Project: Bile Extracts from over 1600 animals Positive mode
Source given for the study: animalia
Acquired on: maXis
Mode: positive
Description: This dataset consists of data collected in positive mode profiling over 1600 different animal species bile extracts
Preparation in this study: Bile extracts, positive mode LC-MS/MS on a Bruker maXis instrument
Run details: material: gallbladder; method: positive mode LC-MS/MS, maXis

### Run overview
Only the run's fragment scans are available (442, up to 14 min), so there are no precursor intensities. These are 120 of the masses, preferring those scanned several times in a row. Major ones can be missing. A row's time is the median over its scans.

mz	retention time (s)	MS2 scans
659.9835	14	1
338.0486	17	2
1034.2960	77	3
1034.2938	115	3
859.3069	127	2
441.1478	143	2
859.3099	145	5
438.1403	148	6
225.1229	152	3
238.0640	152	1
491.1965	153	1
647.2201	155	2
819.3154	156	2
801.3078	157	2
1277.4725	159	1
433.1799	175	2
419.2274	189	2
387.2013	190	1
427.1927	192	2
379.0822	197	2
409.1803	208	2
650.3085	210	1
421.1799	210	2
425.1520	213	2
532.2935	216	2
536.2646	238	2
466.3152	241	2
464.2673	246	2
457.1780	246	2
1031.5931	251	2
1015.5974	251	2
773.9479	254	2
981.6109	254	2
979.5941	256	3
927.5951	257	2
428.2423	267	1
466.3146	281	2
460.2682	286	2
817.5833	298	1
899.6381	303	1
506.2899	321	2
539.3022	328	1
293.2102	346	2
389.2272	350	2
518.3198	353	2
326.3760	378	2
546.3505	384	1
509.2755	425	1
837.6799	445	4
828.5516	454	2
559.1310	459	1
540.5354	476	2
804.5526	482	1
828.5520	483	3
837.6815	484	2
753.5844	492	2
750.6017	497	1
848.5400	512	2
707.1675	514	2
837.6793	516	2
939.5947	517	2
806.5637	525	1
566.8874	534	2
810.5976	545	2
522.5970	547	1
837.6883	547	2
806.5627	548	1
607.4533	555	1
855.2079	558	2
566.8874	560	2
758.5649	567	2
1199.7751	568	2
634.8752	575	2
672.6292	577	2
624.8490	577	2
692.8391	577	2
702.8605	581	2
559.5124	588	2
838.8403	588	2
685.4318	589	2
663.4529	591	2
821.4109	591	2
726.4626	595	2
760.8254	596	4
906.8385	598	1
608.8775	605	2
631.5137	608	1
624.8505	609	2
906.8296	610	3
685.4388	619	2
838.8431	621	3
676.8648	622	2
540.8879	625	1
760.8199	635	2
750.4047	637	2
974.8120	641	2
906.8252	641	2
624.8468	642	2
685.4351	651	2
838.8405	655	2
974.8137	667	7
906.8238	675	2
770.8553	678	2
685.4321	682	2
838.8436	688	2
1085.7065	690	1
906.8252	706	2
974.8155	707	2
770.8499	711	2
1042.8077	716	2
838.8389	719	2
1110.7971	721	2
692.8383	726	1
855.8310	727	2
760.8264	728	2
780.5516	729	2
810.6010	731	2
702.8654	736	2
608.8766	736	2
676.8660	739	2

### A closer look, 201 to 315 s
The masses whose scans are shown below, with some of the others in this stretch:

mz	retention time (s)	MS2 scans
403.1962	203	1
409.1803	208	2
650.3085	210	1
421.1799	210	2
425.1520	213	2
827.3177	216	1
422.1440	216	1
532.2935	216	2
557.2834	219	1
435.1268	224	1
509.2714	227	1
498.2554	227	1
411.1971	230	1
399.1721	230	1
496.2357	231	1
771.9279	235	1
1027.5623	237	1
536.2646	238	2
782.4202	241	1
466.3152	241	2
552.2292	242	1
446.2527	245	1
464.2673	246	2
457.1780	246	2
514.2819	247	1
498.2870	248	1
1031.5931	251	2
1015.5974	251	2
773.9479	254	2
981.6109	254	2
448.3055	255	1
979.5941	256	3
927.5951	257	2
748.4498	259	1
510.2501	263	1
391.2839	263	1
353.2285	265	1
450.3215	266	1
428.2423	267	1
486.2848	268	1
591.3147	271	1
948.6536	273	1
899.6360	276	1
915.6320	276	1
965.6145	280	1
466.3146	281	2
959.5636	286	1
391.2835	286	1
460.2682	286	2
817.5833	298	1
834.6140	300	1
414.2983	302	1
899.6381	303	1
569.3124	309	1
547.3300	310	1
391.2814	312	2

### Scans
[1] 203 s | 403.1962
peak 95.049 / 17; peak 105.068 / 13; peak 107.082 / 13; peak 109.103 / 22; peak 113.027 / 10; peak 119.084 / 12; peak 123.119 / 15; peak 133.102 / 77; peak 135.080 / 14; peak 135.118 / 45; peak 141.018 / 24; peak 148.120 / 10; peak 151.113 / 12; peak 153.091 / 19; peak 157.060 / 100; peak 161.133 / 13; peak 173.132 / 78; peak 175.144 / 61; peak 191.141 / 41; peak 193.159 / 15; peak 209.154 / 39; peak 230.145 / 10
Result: Best ion formula, uncertain: C19H31O9+. This scan alone may not settle the call. Confidence 0.87.
Annotated peaks:
- m/z 209.154 C13H21O2+
- m/z 193.159 C13H21O+
- m/z 191.141 C13H19O+
- m/z 173.132 C13H17+
- m/z 161.133 C12H17+
- m/z 153.091 C9H13O2+
- m/z 151.113 C10H15O+
- m/z 141.018 C6H5O4+
- m/z 135.118 C10H15+
- m/z 135.080 C9H11O+
- m/z 133.102 C10H13+
- m/z 123.119 C9H15+
- m/z 119.084 C9H11+
- m/z 105.068 C8H9+
- m/z 95.049 C6H7O+

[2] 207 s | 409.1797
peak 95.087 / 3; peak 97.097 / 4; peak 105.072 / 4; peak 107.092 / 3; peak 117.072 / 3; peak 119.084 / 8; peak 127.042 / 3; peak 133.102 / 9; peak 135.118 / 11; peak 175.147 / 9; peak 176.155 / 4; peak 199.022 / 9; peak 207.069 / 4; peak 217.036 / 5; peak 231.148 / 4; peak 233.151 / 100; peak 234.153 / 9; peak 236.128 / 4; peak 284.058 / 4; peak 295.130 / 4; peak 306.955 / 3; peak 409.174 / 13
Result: Likely formula C19H30O8 ([M+Na]+, ion C19H30NaO8+). Confidence 0.87.
Annotated peaks:
- m/z 233.151 C13H22NaO2+
- m/z 217.036 C8H9O7+
- m/z 135.118 C10H15+
- m/z 133.102 C10H13+

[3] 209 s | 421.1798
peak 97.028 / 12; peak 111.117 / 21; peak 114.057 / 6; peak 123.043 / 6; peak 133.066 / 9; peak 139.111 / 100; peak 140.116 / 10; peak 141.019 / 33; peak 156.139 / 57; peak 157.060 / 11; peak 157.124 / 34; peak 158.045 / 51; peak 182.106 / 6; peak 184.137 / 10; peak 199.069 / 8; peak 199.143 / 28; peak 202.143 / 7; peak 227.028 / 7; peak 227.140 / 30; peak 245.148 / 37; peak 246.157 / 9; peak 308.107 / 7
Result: Losses from the precursor: C6H8O6 to 245.148. Small ions: 111.117 C8H15+.

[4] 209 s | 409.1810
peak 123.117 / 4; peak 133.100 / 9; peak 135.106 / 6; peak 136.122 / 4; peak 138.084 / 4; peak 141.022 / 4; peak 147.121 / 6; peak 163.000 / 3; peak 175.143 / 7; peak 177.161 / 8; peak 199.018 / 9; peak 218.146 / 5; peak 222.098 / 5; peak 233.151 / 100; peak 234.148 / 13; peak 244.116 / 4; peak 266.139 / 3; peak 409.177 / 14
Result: Likely formula C19H30O8 ([M+Na]+, ion C19H30NaO8+). This scan alone may not settle the call. Confidence 0.88.
Annotated peaks:
- m/z 233.151 C13H22NaO2+
- m/z 123.117 C9H15+

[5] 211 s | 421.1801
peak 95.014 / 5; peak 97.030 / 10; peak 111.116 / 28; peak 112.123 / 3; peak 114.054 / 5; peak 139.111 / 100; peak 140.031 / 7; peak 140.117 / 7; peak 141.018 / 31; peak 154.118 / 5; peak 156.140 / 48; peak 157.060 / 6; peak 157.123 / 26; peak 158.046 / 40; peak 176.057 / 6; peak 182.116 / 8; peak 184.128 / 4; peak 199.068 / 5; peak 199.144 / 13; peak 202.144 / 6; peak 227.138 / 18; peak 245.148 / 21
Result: Losses from the precursor: C6H8O6 to 245.148. Small ions: 111.116 C8H15+.

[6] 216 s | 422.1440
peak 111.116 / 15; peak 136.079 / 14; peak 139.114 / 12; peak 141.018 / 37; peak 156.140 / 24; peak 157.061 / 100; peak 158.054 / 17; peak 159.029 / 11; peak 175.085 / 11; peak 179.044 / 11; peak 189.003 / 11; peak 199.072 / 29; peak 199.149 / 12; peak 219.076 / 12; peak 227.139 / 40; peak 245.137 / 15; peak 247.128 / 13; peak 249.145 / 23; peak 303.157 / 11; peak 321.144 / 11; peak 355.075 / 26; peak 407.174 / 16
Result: Small ions: 156.140 C9H18NO+, 111.116 C8H15+.

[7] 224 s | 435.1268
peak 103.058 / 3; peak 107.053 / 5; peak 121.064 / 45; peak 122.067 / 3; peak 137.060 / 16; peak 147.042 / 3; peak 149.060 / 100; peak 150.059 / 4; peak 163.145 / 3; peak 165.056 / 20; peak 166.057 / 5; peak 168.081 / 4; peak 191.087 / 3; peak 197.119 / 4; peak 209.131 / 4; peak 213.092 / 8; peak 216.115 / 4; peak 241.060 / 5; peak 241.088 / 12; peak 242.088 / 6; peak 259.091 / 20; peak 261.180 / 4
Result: Likely formula C21H22O10 ([M+H]+, ion C21H23O10+). Confidence 0.92.
Ranked candidates for C21H22O10 [M+H]+:
- CC(C(=O)c1ccc(OC2OC(C(=O)O)C(O)C(O)C2O)cc1O)c1ccc(O)cc1, p=23%
- not listed, p=77%
Annotated peaks:
- m/z 241.088 C15H13O3+
- m/z 213.092 C14H13O2+
- m/z 197.119 C11H17O3+
- m/z 165.056 C9H9O3+
- m/z 149.060 C9H9O2+
- m/z 137.060 C8H9O2+
- m/z 121.064 C8H9O+

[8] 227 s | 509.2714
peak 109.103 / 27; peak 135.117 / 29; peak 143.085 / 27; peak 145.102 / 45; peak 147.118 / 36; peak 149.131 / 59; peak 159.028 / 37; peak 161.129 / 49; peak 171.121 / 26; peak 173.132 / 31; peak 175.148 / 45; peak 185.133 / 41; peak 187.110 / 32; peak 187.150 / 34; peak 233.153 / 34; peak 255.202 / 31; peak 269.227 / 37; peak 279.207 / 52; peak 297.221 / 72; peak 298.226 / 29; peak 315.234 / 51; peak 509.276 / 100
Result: Best ion formula, uncertain: C27H41O9+. Confidence 0.54.
Annotated peaks:
- m/z 509.276 precursor
- m/z 315.234 C21H31O2+
- m/z 297.221 C21H29O+
- m/z 269.227 C20H29+
- m/z 233.153 C15H21O2+
- m/z 187.150 C14H19+
- m/z 187.110 C13H15O+
- m/z 185.133 C14H17+
- m/z 175.148 C13H19+
- m/z 173.132 C13H17+
- m/z 159.028 C6H7O5+
- m/z 149.131 C11H17+
- m/z 147.118 C11H15+
- m/z 145.102 C11H13+
- m/z 143.085 C11H11+
- m/z 135.117 C10H15+

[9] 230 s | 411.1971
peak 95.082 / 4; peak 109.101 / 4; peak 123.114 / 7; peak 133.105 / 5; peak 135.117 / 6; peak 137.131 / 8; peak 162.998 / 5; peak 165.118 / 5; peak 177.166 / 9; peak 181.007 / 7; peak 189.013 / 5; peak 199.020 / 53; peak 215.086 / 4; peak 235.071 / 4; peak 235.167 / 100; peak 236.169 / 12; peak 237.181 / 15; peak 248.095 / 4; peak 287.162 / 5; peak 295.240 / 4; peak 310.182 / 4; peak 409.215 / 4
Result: Likely formula C19H32O8 ([M+Na]+, ion C19H32NaO8+). Confidence 0.90.
Annotated peaks:
- m/z 237.181 C13H26NaO2+
- m/z 235.167 C13H24NaO2+
- m/z 135.117 C10H15+

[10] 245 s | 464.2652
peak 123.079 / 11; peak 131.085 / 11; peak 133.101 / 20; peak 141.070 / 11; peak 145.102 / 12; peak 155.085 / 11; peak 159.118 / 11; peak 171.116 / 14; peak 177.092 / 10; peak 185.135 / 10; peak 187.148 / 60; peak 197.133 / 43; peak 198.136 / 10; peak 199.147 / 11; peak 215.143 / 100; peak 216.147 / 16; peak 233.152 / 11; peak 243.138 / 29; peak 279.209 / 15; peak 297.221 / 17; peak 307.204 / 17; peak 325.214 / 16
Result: Best ion formula, uncertain: C25H38NO7+. Confidence 0.56.
Annotated peaks:
- m/z 325.214 C22H29O2+
- m/z 307.204 C22H27O+
- m/z 297.221 C21H29O+
- m/z 279.209 C21H27+
- m/z 243.138 C16H19O2+
- m/z 233.152 C15H21O2+
- m/z 215.143 C15H19O+
- m/z 199.147 C15H19+
- m/z 197.133 C15H17+
- m/z 187.148 C14H19+
- m/z 177.092 C11H13O2+
- m/z 171.116 C13H15+
- m/z 159.118 C12H15+
- m/z 155.085 C12H11+
- m/z 145.102 C11H13+
- m/z 141.070 C11H9+
- m/z 133.101 C10H13+
- m/z 131.085 C10H11+
- m/z 123.079 C8H11O+

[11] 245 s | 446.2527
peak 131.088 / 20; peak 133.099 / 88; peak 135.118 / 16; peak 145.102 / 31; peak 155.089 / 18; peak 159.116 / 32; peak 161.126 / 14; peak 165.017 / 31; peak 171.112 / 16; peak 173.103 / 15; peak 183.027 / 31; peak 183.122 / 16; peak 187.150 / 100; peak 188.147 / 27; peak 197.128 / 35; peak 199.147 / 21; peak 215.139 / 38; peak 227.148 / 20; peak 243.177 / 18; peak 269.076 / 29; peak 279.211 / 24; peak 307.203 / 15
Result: Losses from the precursor: C8H13NO5 to 243.177. Small ions: 135.118 C10H15+.

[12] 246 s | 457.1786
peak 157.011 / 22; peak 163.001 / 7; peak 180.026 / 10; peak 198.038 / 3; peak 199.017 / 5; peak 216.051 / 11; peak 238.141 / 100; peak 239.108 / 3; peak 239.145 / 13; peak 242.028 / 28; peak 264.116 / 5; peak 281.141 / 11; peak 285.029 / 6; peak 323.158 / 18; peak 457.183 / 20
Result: Not annotated.

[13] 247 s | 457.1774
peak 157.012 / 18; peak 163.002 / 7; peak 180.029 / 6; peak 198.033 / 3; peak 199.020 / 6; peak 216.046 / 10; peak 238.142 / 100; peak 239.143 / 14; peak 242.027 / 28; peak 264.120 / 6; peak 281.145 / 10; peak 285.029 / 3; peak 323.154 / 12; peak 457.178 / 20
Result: Candidate ion formulas, none certain: C24H29N2O5S+, score 0.11.

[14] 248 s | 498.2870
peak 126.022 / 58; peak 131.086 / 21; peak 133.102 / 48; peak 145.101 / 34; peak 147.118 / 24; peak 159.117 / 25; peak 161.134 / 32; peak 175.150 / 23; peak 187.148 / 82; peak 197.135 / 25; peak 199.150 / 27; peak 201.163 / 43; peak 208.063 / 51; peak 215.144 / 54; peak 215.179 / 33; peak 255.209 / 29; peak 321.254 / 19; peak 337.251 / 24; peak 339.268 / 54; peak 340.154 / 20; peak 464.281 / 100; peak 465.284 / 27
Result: Ion formula C26H44NO6S+; adduct and structure open. Confidence 0.95.
Annotated peaks:
- m/z 340.154 C17H26NO4S+
- m/z 337.251 C24H33O+
- m/z 321.254 C24H33+
- m/z 255.209 C19H27+
- m/z 215.179 C16H23+
- m/z 201.163 C15H21+
- m/z 197.135 C12H21S+
- m/z 187.148 C14H19+
- m/z 161.134 C12H17+
- m/z 159.117 C12H15+
- m/z 147.118 C11H15+
- m/z 145.101 C11H13+
- m/z 133.102 C10H13+
- m/z 131.086 C10H11+
- m/z 126.022 C2H8NO3S+

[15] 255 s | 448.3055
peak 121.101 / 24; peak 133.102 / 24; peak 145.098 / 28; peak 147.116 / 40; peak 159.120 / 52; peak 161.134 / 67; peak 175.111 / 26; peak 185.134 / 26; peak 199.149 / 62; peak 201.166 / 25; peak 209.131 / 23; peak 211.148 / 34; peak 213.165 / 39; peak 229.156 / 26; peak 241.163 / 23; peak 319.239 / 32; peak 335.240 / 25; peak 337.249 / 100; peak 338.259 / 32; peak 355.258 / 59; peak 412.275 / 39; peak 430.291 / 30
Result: [M+H-H2O]+ of C26H43NO6; probably glycohyocholic acid, CC(CCC(=O)NCC(=O)O)C1CCC2C3C(O)C(O)C4CC(O)CCC4(C)C3CCC12C or a near isomer. Confidence 0.71. Likely class: Steroids and steroid derivatives.
Ranked candidates:
- glycohyocholic acid, CC(CCC(=O)NCC(=O)O)C1CCC2C3C(O)C(O)C4CC(O)CCC4(C)C3CCC12C as [M+H-H2O]+, p=9%
- CC(CCC(=O)NCC(=O)O)C1CCC2C3C(O)C=C4CC(O)CCC4(C)C3CCC12C as [M+H]+, p=5%
- not listed, p=86%
Annotated peaks:
- m/z 430.291 C26H40NO4+
- m/z 337.249 C24H33O+
- m/z 335.240 C24H31O+
- m/z 319.239 C24H31+
- m/z 229.156 C16H21O+
- m/z 213.165 C16H21+
- m/z 211.148 C16H19+
- m/z 209.131 C16H17+
- m/z 199.149 C15H19+
- m/z 185.134 C14H17+
- m/z 175.111 C12H15O+
- m/z 147.116 C11H15+
- m/z 133.102 C10H13+
- m/z 121.101 C9H13+

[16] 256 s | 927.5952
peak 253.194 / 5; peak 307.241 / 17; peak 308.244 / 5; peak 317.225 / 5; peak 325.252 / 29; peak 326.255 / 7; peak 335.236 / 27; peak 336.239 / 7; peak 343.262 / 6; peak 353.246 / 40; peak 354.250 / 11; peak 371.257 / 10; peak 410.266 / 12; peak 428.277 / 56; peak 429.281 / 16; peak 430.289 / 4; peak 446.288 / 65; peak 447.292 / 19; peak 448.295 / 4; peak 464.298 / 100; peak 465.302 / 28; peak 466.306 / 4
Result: Best ion formula, uncertain: C52H83N2O12+. Confidence 0.86. Likely class: Steroids and steroid derivatives.
Annotated peaks:
- m/z 428.277 C26H38NO4+
- m/z 253.194 C19H25+

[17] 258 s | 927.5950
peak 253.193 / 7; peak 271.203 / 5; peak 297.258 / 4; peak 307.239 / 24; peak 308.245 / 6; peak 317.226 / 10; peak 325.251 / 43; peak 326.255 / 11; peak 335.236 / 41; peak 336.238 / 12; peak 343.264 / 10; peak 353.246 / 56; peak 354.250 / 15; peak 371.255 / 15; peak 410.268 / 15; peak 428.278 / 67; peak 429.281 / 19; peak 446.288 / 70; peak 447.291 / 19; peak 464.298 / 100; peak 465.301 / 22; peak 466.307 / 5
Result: Best ion formula, uncertain: C52H83N2O12+. Confidence 0.86. Likely class: Steroids and steroid derivatives.
Annotated peaks:
- m/z 428.278 C26H38NO4+
- m/z 410.268 C26H36NO3+
- m/z 343.264 C23H35O2+
- m/z 317.226 C24H29+
- m/z 297.258 C22H33+

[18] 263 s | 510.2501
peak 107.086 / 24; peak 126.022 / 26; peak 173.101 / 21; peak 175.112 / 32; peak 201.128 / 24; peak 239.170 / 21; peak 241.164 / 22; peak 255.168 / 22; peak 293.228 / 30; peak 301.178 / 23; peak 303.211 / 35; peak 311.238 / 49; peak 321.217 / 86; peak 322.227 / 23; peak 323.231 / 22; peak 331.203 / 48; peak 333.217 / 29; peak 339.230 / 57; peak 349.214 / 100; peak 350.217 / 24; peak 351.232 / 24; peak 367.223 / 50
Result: Tentatively Taurodehydrocholic acid, CC(CCC(=O)NCCS(=O)(=O)O)C1CCC2C3C(=O)CC4CC(=O)CCC4(C)C3CC(=O)C12C or a related isomer (C26H39NO7S, [M+H]+). Confidence 0.56.
Ranked candidates for C26H39NO7S [M+H]+:
- Taurodehydrocholic acid, CC(CCC(=O)NCCS(=O)(=O)O)C1CCC2C3C(=O)CC4CC(=O)CCC4(C)C3CC(=O)C12C, p=16%
- not listed, p=84%
Annotated peaks:
- m/z 367.223 C24H31O3+
- m/z 349.214 C24H29O2+
- m/z 339.230 C23H31O2+
- m/z 331.203 C24H27O+
- m/z 301.178 C19H25O3+
- m/z 241.164 C14H25OS+
- m/z 175.112 C12H15O+
- m/z 173.101 C9H17OS+
- m/z 126.022 C2H8NO3S+
- m/z 107.086 C8H11+

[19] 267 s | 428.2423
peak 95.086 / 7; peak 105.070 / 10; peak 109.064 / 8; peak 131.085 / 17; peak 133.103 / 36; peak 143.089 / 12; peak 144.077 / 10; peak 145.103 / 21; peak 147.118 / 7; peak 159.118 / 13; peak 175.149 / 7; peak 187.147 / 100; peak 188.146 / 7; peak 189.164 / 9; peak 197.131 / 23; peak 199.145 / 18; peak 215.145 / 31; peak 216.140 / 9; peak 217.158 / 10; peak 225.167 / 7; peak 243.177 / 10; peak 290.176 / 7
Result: Best ion formula, uncertain: C25H34NO5+. Confidence 0.54.
Ranked candidates for C25H30O5 [M+NH4]+:
- C=C(C(=O)OC)C1CCC2(C)CCC=C(COC(=O)C=Cc3ccc(O)cc3)C2C1, p=15%
- not listed, p=85%
Annotated peaks:
- m/z 290.176 C17H24NO3+
- m/z 243.177 C17H23O+
- m/z 217.158 C15H21O+
- m/z 216.140 C14H18NO+
- m/z 215.145 C15H19O+
- m/z 197.131 C15H17+
- m/z 189.164 C14H21+
- m/z 187.147 C14H19+
- m/z 175.149 C13H19+
- m/z 159.118 C12H15+
- m/z 147.118 C11H15+
- m/z 133.103 C10H13+
- m/z 131.085 C10H11+
- m/z 109.064 C7H9O+
- m/z 105.070 C8H9+
- m/z 95.086 C7H11+

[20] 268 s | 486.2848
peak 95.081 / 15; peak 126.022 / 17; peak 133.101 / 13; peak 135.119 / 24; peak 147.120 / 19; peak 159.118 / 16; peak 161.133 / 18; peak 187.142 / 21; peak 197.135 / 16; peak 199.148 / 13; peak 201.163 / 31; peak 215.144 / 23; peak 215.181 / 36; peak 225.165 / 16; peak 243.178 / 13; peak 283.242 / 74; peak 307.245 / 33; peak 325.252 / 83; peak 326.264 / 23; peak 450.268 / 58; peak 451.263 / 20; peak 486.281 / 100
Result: Likely formula C26H41NO6 ([M+Na]+, ion C26H41NNaO6+). Confidence 0.75. Likely class: Steroids and steroid derivatives. This scan alone may not settle the call.
Ranked candidates for C26H41NO6 [M+Na]+:
- 7-oxo-glycodeoxycholate, CC(CCC(=O)NCC(=O)O)C1CCC2C3C(=O)CC4CC(O)CCC4(C)C3CC(O)C12C, p=16%
- not listed, p=84%
Annotated peaks:
- m/z 486.281 precursor
- m/z 307.245 C16H35O5+
- m/z 225.165 C17H21+
- m/z 215.181 C16H23+
- m/z 215.144 C15H19O+
- m/z 199.148 C15H19+
- m/z 161.133 C12H17+
- m/z 159.118 C12H15+
- m/z 133.101 C10H13+

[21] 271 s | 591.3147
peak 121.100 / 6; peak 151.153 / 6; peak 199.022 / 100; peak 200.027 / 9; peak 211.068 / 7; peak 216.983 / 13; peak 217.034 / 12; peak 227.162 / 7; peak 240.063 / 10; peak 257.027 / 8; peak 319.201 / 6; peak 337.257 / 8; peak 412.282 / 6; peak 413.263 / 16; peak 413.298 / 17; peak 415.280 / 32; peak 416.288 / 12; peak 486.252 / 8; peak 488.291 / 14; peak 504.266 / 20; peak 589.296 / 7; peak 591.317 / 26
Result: Best ion formula, uncertain: C30H48NaO10+. Confidence 0.89.
Ranked candidates for C30H48O10 [M+Na]+:
- chenodeoxycholoyl-24-O-(beta-glucuronate), CC(CCC(=O)OC1OC(C(=O)O)C(O)C(O)C1O)C1CCC2C3C(O)CC4CC(O)CCC4(C)C3CCC12C, p=10%
- CC(CCC(=O)O)C1CCC2C3C(O)CC4CC(OC5OC(C(=O)O)C(O)C(O)C5O)CCC4(C)C3CCC12C, p=9%
- hyodeoxycholoyl-24-O-(beta-glucuronate), CC(CCC(=O)OC1OC(C(=O)O)C(O)C(O)C1O)C1CCC2C3CC(O)C4CC(O)CCC4(C)C3CCC12C, p=4%
- not listed, p=77%
Annotated peaks:
- m/z 591.317 precursor
- m/z 415.280 C24H40NaO4+
- m/z 413.298 C25H42NaO3+
- m/z 413.263 C24H38NaO4+
- m/z 337.257 C17H37O6+
- m/z 319.201 C21H28NaO+

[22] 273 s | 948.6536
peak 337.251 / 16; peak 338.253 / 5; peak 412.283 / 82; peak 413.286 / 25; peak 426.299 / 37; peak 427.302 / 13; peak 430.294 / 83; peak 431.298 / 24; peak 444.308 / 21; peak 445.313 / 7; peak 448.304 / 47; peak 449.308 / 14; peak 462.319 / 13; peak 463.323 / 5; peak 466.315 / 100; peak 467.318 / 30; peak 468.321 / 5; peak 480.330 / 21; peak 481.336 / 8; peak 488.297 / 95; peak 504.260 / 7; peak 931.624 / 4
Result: Best ion formula, uncertain: C52H90N3O12+. This ion alone may not settle the call. Confidence 0.65.
Annotated peaks:
- m/z 931.624 C52H87N2O12+

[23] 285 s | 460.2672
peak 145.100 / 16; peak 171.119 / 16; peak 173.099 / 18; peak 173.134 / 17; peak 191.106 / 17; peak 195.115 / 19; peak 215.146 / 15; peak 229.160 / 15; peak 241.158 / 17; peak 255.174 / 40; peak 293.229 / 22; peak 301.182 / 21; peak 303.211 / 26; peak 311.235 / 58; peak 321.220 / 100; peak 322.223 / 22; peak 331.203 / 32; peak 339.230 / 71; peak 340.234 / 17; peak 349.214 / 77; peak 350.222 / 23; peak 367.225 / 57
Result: Best ion formula, uncertain: C26H38NO6+. Confidence 0.67.
Annotated peaks:
- m/z 367.225 C24H31O3+
- m/z 349.214 C24H29O2+
- m/z 339.230 C23H31O2+
- m/z 331.203 C24H27O+
- m/z 321.220 C23H29O+
- m/z 311.235 C22H31O+
- m/z 303.211 C23H27+
- m/z 301.182 C19H25O3+
- m/z 255.174 C18H23O+
- m/z 241.158 C17H21O+
- m/z 229.160 C16H21O+
- m/z 195.115 C15H15+
- m/z 191.106 C12H15O2+
- m/z 173.134 C13H17+
- m/z 171.119 C13H15+
- m/z 145.100 C11H13+

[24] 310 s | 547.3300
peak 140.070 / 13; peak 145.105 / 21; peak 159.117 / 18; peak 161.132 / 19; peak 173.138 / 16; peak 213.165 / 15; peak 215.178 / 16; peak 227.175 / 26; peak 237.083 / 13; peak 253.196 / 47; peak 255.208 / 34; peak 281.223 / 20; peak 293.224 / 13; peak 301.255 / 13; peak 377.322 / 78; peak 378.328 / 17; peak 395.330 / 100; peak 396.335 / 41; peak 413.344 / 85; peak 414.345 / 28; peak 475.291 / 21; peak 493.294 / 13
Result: Likely formula C28H50O8S ([M+H]+, ion C28H51O8S+). Confidence 0.93. Likely class: Steroids and steroid derivatives.
Annotated peaks:
- m/z 493.294 C28H45O5S+
- m/z 475.291 C28H43O4S+
- m/z 413.344 C25H49O2S+
- m/z 395.330 C25H47OS+
- m/z 293.224 C22H29+
- m/z 281.223 C21H29+
- m/z 255.208 C19H27+
- m/z 215.178 C16H23+
- m/z 173.138 C10H21S+
- m/z 161.132 C12H17+
- m/z 159.117 C12H15+
- m/z 145.105 C8H17S+

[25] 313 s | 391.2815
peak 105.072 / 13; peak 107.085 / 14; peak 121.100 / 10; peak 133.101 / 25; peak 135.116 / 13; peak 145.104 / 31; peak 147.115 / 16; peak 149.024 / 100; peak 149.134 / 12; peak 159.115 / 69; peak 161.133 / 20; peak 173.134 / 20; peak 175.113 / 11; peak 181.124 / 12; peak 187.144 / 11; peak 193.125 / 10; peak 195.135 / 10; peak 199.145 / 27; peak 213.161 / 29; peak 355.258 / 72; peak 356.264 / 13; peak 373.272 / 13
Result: [M+H]+ of C24H38O4; probably CC(CCC(=O)O)C1CCC2C3CC(=O)C4CC(O)CCC4(C)C3CCC12C or a near isomer. Confidence 0.72.
Ranked candidates for C24H38O4 [M+H]+:
- CC(CCC(=O)O)C1CCC2C3CC(=O)C4CC(O)CCC4(C)C3CCC12C, p=9%
- 7alpha-hydroxy-3-oxo-5beta-cholan-24-oate, CC(CCC(=O)O)C1CCC2C3C(O)CC4CC(=O)CCC4(C)C3CCC12C, p=5%
- not listed, p=86%
Annotated peaks:
- m/z 373.272 C24H37O3+
- m/z 213.161 C16H21+
- m/z 195.135 C12H19O2+
- m/z 181.124 C11H17O2+
- m/z 175.113 C12H15O+
- m/z 161.133 C12H17+
- m/z 149.134 C11H17+
- m/z 149.024 C8H5O3+
- m/z 147.115 C11H15+
- m/z 135.116 C10H15+
- m/z 133.101 C10H13+
- m/z 121.100 C9H13+
- m/z 107.085 C8H11+
- m/z 105.072 C8H9+

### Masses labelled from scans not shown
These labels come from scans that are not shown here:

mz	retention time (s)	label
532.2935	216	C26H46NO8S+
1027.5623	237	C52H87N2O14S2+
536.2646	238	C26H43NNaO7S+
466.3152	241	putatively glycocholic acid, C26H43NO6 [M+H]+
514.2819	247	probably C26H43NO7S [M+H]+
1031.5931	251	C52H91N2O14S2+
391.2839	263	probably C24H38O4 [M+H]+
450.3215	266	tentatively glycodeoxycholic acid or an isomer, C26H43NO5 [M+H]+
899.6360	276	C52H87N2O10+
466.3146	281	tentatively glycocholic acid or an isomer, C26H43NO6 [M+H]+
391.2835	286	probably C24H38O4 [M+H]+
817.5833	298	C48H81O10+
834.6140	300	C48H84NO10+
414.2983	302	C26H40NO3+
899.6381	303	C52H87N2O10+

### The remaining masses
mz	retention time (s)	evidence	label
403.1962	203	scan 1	tentatively C19H31O9+
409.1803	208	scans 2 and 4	probably C19H30O8 [M+Na]+
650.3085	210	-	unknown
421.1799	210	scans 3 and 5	unknown
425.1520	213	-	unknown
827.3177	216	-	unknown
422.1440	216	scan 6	unknown
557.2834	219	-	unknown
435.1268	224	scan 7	probably C21H22O10 [M+H]+
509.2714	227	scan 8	tentatively C27H41O9+
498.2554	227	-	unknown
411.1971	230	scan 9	probably C19H32O8 [M+Na]+
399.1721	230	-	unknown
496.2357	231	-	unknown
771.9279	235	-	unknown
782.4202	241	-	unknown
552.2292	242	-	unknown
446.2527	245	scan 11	unknown
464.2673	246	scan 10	tentatively C25H38NO7+
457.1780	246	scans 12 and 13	unknown
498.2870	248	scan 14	C26H44NO6S+
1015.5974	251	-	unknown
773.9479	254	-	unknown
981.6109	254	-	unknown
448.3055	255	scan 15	likely glycohyocholic acid or an isomer, C26H43NO6 [M+H-H2O]+
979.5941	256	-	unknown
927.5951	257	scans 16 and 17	tentatively C52H83N2O12+
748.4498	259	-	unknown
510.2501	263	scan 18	tentatively Taurodehydrocholic acid or an isomer, C26H39NO7S [M+H]+
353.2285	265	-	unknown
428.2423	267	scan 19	tentatively C25H34NO5+
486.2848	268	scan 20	probably C26H41NO6 [M+Na]+
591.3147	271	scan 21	tentatively C30H48NaO10+
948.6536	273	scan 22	tentatively C52H90N3O12+
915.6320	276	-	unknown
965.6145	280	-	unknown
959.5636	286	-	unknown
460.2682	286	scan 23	tentatively C26H38NO6+
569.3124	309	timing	probably [M+Na]+ of the molecule that gives 547.3300 (C28H50O8S)
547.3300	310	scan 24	probably C28H50O8S [M+H]+
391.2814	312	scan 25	likely CC(CCC(=O)O)C1CCC2C3CC(=O)C4CC(O)CCC4(C)C3CCC12C or an isomer, C24H38O4 [M+H]+

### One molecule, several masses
- At 310 s, 2 masses probably come from one molecule, C28H50O8S: 547.3300 [M+H]+ and 569.3124 [M+Na]+.